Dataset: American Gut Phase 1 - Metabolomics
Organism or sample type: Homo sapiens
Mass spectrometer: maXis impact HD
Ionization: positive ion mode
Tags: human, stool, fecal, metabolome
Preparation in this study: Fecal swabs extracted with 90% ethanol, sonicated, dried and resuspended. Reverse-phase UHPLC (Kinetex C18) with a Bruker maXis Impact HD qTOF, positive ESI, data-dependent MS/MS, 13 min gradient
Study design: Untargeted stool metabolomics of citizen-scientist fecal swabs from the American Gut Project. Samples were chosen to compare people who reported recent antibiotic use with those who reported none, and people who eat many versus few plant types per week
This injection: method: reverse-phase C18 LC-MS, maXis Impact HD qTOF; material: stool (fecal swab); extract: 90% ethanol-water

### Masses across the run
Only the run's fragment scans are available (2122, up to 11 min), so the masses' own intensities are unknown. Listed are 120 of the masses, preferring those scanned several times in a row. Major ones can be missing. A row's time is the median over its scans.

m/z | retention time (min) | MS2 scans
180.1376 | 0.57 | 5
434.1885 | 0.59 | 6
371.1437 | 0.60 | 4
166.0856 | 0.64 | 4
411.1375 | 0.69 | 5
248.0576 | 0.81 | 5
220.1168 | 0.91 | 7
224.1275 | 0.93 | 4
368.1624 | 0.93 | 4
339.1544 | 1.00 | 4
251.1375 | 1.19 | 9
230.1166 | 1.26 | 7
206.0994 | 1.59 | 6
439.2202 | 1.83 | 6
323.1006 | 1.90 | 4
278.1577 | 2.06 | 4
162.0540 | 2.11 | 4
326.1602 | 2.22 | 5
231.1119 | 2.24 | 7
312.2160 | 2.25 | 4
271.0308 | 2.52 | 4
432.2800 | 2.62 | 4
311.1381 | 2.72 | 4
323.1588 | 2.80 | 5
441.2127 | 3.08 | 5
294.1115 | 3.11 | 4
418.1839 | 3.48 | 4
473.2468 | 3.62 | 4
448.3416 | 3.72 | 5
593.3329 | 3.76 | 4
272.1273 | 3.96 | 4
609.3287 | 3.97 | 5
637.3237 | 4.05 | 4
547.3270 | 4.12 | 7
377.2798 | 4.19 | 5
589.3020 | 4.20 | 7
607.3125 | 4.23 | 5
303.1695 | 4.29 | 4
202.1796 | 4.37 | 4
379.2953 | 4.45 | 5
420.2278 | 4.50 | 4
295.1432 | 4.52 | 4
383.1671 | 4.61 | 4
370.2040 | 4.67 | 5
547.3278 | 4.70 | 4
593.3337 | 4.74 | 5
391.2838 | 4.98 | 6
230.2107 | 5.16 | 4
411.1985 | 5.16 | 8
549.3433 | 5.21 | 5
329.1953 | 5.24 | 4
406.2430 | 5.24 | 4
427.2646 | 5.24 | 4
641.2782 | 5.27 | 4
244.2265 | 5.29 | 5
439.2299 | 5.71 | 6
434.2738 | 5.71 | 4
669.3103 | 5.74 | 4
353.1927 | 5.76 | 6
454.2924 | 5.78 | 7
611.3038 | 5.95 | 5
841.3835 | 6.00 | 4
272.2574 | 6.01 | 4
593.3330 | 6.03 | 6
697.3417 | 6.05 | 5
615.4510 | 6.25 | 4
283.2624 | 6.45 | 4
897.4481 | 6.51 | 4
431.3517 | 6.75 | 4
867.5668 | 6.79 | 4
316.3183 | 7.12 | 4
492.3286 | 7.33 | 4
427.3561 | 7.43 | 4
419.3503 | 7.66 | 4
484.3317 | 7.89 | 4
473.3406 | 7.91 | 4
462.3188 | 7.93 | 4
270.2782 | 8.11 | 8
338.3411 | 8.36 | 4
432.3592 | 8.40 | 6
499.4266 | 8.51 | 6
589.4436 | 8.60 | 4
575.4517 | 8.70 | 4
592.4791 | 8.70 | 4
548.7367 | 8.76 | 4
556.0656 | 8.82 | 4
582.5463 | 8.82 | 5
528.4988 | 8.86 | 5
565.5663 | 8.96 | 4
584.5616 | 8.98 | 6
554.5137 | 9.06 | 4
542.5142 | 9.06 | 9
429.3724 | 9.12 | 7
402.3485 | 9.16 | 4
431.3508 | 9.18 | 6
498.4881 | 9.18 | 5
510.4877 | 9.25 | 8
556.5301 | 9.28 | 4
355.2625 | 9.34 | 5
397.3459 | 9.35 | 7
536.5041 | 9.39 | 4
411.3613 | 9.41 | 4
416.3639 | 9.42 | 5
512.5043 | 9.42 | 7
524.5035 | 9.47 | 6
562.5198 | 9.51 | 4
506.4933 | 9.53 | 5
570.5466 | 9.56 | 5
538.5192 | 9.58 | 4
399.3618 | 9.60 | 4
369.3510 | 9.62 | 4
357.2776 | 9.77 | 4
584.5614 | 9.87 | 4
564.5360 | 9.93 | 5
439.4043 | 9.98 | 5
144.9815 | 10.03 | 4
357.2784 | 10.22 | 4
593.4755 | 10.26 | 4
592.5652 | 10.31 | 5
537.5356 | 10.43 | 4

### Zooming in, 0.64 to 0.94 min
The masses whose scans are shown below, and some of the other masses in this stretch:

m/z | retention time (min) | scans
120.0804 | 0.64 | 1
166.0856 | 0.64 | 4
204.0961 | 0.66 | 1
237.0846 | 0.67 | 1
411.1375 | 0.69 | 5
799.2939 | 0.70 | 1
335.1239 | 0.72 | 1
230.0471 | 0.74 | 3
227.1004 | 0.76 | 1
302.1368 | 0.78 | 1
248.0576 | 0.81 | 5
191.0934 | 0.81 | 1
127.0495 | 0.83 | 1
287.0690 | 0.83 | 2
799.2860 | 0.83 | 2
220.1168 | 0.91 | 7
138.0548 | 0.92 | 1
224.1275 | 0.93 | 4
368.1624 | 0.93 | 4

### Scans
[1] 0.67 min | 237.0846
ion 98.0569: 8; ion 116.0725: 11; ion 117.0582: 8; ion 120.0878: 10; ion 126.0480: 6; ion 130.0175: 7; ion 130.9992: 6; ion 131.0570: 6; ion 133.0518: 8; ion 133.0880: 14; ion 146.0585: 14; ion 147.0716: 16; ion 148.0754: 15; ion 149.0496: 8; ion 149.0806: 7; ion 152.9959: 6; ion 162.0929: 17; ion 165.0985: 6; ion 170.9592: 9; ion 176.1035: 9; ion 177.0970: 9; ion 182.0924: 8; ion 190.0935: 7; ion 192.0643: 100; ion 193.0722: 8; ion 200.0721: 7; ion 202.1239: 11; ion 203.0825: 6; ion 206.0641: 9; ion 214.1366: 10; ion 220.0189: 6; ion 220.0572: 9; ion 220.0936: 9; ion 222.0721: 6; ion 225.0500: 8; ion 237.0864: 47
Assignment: Likely Formylkynurenine, NC(CC(=O)c1ccccc1NC=O)C(=O)O (C11H12N2O4, [M+H]+). Class: Organooxygen compounds. This scan alone may not settle the call.
Peaks: 146.0585 = C9H8NO+ (loss of C2H5NO3); 148.0754 = C9H10NO+ (loss of C2H3NO3); 192.0643 = C10H10NO3+ (loss of CH3NO); 237.0864 = C11H13N2O4+ (precursor)
Chance of each structure for C11H12N2O4 [M+H]+: Formylkynurenine, NC(CC(=O)c1ccccc1NC=O)C(=O)O, p=82%; something else, p=18%

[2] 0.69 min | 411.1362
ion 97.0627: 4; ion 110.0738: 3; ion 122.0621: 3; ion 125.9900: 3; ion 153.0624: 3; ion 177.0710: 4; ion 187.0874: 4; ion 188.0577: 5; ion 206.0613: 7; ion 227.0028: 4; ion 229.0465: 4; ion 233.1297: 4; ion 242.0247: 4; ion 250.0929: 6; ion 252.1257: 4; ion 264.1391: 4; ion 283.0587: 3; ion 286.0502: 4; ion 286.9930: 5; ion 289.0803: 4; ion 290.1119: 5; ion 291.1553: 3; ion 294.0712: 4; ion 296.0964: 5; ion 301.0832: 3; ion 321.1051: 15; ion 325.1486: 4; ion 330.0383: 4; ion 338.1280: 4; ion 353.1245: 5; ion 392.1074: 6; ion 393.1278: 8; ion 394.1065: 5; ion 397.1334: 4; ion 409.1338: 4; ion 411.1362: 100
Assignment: Formula candidates: C22H23N2O4S+, score 0.71. Top candidate: [M+H]+ of C22H22N2O4S. If C22H23N2O4S+: fragment formulas: 394.1065 C22H20NO4S+, 393.1278 C22H21N2O3S+, 321.1051 C19H17N2OS+, 301.0832 C20H13O3+, 289.0803 C18H13N2S+, 286.0502 C15H12NO3S+, 283.0587 C20H11S+, 264.1391 C18H18NO+, 242.0247 C13H8NO2S+, 206.0613 C11H12NOS+, 187.0874 C11H11N2O+, 122.0621 C4H12NOS+.

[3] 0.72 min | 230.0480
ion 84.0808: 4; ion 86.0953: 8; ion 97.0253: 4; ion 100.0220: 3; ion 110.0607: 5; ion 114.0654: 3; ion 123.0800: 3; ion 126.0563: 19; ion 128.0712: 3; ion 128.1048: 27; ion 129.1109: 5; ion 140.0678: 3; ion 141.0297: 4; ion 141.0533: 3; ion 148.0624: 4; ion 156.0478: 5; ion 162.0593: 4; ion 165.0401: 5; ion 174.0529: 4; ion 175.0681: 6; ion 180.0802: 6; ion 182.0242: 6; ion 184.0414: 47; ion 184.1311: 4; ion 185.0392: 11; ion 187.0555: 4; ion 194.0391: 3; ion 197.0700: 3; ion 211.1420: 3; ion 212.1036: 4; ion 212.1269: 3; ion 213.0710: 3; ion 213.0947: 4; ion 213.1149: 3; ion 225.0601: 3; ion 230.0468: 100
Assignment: Best ion formula, uncertain: C9H12NO4S+.

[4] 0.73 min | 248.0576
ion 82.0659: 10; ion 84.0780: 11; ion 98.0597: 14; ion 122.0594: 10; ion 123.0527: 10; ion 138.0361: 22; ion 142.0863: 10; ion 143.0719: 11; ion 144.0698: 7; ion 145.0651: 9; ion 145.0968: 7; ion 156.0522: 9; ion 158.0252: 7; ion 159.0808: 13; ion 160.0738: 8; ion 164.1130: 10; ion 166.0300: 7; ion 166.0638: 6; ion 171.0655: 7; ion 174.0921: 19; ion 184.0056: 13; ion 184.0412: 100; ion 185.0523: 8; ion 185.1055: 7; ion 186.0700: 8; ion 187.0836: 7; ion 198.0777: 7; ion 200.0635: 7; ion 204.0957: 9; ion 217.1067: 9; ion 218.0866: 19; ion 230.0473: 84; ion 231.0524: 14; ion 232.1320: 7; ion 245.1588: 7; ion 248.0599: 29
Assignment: Losses from the precursor: H2O to 230.0473, CH2O2 + H2O to 184.0412. Small ions: 82.0659 C5H8N+. Formula candidates: C9H14NO5S+, score 0.23.

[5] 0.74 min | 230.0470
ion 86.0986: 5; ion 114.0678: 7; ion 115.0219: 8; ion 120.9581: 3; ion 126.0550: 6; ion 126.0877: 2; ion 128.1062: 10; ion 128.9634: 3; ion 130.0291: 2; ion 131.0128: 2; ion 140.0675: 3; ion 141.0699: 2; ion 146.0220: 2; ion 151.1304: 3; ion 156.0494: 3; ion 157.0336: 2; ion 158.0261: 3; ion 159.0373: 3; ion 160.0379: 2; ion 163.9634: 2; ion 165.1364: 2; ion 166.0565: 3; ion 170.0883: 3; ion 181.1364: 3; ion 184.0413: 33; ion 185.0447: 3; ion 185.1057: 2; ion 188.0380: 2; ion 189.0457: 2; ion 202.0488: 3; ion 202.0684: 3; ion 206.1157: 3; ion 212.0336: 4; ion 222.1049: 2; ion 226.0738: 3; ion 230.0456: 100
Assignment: Best ion formula, uncertain: C9H12NO4S+. The call may need more than this one scan.
Peaks: 115.0219 = C5H7OS+ (loss of C4H5NO3); 120.9581 = C2HO4S+ (loss of C7H11N); 126.0550 = C6H8NO2+ (loss of C3H4O2S); 128.9634 = C4HO3S+ (loss of C5H11NO); 158.0261 = C6H8NO2S+ (loss of C3H4O2); 160.0379 = C9H6NO2+; 184.0413 = C8H10NO2S+ (loss of CH2O2); 188.0380 = C7H10NO3S+ (loss of C2H2O); 230.0456 = C9H12NO4S+ (precursor)

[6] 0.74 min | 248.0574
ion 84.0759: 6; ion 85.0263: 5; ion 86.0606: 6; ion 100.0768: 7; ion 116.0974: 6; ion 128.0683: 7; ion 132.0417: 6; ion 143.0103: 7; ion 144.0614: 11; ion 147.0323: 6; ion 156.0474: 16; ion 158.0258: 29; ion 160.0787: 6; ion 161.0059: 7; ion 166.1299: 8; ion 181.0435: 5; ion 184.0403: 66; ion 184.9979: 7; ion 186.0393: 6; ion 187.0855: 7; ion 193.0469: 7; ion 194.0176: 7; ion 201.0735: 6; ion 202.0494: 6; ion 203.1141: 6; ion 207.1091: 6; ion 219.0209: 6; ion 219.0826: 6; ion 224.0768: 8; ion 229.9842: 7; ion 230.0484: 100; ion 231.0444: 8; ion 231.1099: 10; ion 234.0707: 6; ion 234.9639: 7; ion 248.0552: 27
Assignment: Losses from the precursor: CH2O2 + H2O to 184.0403. Formula candidates: C9H14NO5S+, score 0.57. Top candidate: [M+H]+ of C9H13NO5S. If C9H14NO5S+: assigned ions: 230.0484 C9H12NO4S+, 201.0735 C9H13O5+, 186.0393 C7H8NO5+, 160.0787 C7H14NOS+, 158.0258 C6H8NO2S+, 156.0474 C7H10NOS+, 86.0606 C4H8NO+.

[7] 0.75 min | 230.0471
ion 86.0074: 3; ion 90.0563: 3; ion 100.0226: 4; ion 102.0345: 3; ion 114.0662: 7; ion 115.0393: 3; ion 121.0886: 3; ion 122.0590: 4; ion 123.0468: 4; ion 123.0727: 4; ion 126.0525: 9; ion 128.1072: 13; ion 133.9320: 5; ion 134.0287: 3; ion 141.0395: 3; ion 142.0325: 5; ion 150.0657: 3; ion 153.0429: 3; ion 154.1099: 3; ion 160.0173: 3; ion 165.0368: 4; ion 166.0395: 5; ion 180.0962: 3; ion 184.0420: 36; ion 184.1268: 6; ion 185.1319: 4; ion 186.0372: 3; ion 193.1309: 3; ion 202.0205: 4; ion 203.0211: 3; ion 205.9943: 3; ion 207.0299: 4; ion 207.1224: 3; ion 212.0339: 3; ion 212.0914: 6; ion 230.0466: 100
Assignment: Losses from the precursor: CH2O2 to 184.0420. Small ions: 115.0393 C5H7O3+, 102.0345 C7H4N+.

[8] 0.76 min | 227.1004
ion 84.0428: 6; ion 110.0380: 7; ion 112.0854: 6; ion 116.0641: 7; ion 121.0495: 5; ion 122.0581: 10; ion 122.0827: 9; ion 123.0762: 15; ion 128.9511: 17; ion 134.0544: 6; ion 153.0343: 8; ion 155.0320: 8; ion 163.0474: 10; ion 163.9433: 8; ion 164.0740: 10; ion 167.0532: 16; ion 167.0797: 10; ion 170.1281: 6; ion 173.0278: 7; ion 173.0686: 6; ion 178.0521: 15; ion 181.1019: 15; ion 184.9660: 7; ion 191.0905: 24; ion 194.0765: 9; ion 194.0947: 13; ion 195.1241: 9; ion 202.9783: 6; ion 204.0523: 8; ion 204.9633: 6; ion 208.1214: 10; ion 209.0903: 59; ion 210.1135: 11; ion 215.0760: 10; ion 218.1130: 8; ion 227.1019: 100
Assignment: Ion formula C10H15N2O4+; adduct and structure open. This scan alone may not settle the call.

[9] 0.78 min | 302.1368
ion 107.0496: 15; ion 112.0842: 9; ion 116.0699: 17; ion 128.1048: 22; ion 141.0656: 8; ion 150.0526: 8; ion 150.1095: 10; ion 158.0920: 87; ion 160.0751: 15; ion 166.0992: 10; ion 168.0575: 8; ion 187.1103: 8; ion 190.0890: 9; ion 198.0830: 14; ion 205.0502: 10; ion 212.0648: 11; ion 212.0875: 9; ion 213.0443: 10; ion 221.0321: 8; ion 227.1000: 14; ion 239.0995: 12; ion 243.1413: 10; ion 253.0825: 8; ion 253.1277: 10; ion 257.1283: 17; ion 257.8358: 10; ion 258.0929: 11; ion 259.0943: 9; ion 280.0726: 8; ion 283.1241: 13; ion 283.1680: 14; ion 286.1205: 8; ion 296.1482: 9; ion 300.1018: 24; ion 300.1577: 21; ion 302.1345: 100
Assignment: Small ions: 116.0699 C5H10NO2+, 107.0496 C7H7O+.

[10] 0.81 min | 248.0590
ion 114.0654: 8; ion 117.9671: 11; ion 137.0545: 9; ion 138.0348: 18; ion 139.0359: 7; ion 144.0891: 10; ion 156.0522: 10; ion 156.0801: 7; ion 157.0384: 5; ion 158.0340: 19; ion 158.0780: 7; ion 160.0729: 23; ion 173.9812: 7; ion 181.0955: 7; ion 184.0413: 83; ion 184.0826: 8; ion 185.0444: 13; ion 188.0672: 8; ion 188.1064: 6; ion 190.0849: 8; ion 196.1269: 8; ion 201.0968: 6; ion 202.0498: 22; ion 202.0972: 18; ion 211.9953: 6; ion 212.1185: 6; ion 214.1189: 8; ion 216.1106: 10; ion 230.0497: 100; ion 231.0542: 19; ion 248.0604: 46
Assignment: Best ion formula, uncertain: C9H14NO5S+.

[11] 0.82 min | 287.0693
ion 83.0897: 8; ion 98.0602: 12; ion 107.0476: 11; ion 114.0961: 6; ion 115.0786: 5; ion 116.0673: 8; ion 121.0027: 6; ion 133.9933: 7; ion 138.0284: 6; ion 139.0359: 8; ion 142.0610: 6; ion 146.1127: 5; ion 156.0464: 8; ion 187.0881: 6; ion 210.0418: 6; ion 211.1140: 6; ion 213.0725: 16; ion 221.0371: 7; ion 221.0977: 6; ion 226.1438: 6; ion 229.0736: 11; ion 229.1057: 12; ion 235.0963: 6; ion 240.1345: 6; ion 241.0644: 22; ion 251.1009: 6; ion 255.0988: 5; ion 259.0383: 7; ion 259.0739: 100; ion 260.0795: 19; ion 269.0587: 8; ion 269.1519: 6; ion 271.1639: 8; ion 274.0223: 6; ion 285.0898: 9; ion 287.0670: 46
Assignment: Losses from the precursor: CO to 259.0739, CH2O2 to 241.0644. Formula candidates: C11H15N2O5S+, score 0.43.

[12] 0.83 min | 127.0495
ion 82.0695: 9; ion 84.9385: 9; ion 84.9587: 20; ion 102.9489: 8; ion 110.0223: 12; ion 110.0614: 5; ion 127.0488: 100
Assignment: C5H7N2O2+; most likely C5H6N2O2 as [M+H]+. No structure assigned.

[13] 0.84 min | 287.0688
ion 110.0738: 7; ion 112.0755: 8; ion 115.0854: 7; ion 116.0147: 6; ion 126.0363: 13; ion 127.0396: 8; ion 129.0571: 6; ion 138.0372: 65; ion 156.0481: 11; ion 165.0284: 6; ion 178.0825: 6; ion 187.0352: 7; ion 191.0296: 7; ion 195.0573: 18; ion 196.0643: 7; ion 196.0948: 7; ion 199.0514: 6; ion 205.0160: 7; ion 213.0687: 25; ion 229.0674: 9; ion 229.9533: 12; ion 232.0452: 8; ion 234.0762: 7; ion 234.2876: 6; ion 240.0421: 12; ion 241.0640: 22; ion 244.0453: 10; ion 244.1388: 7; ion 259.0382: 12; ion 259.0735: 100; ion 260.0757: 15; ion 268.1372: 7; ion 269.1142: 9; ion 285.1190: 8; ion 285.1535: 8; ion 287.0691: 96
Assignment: Losses from the precursor: CO to 259.0735, C2H4 to 259.0382, CH2O2 to 241.0640, C2H2O3 to 213.0687. Small ions: 115.0854 C5H11N2O+. Formula candidates: C11H15N2O5S+, score 0.44.

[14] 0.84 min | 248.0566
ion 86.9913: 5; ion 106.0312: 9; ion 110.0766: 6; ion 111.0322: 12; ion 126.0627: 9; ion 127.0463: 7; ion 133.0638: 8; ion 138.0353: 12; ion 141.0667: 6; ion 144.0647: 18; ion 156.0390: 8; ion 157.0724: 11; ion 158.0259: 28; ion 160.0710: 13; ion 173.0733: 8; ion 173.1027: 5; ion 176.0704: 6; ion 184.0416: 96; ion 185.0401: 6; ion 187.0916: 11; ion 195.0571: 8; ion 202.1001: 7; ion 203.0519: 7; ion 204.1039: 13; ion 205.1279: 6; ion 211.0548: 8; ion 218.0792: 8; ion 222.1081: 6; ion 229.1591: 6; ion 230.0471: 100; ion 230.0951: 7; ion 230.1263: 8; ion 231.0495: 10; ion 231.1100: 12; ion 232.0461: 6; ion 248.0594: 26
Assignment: Losses from the precursor: CH2O2 + H2O to 184.0416. Small ions: 144.0647 C6H10NO3+. Formula candidates: C9H14NO5S+, score 0.09.

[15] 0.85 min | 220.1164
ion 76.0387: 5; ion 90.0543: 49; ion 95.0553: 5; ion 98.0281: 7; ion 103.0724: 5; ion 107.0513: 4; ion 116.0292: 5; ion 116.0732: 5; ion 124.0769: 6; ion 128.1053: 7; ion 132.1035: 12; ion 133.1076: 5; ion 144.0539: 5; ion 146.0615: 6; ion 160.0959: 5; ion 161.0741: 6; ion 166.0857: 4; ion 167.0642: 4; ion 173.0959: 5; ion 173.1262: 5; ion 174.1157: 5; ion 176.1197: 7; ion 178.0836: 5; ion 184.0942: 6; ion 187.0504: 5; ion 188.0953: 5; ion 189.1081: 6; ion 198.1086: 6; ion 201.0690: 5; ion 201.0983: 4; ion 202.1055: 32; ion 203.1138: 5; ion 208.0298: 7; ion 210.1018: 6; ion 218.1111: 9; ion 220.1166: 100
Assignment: [M+H]+ of C9H17NO5; best candidate, uncertain: pantothenic acid, CC(C)(CO)C(O)C(=O)NCCC(=O)O.

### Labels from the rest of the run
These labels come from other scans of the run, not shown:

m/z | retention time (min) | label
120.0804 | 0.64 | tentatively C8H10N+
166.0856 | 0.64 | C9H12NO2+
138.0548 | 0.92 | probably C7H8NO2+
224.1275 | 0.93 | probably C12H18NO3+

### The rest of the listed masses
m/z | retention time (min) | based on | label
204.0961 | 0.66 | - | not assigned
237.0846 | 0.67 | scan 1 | likely Formylkynurenine, C11H12N2O4 [M+H]+
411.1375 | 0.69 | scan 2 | not assigned
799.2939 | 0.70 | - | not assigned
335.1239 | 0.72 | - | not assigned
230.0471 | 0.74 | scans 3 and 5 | tentatively C9H12NO4S+
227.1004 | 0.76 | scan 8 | probably C10H15N2O4+
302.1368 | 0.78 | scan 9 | not assigned
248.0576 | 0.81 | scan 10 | tentatively C9H14NO5S+
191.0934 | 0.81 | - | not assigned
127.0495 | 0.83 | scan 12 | probably C5H6N2O2 [M+H]+
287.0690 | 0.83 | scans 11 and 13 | not assigned
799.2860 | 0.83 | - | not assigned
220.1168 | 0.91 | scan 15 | tentatively pantothenic acid, C9H17NO5 [M+H]+
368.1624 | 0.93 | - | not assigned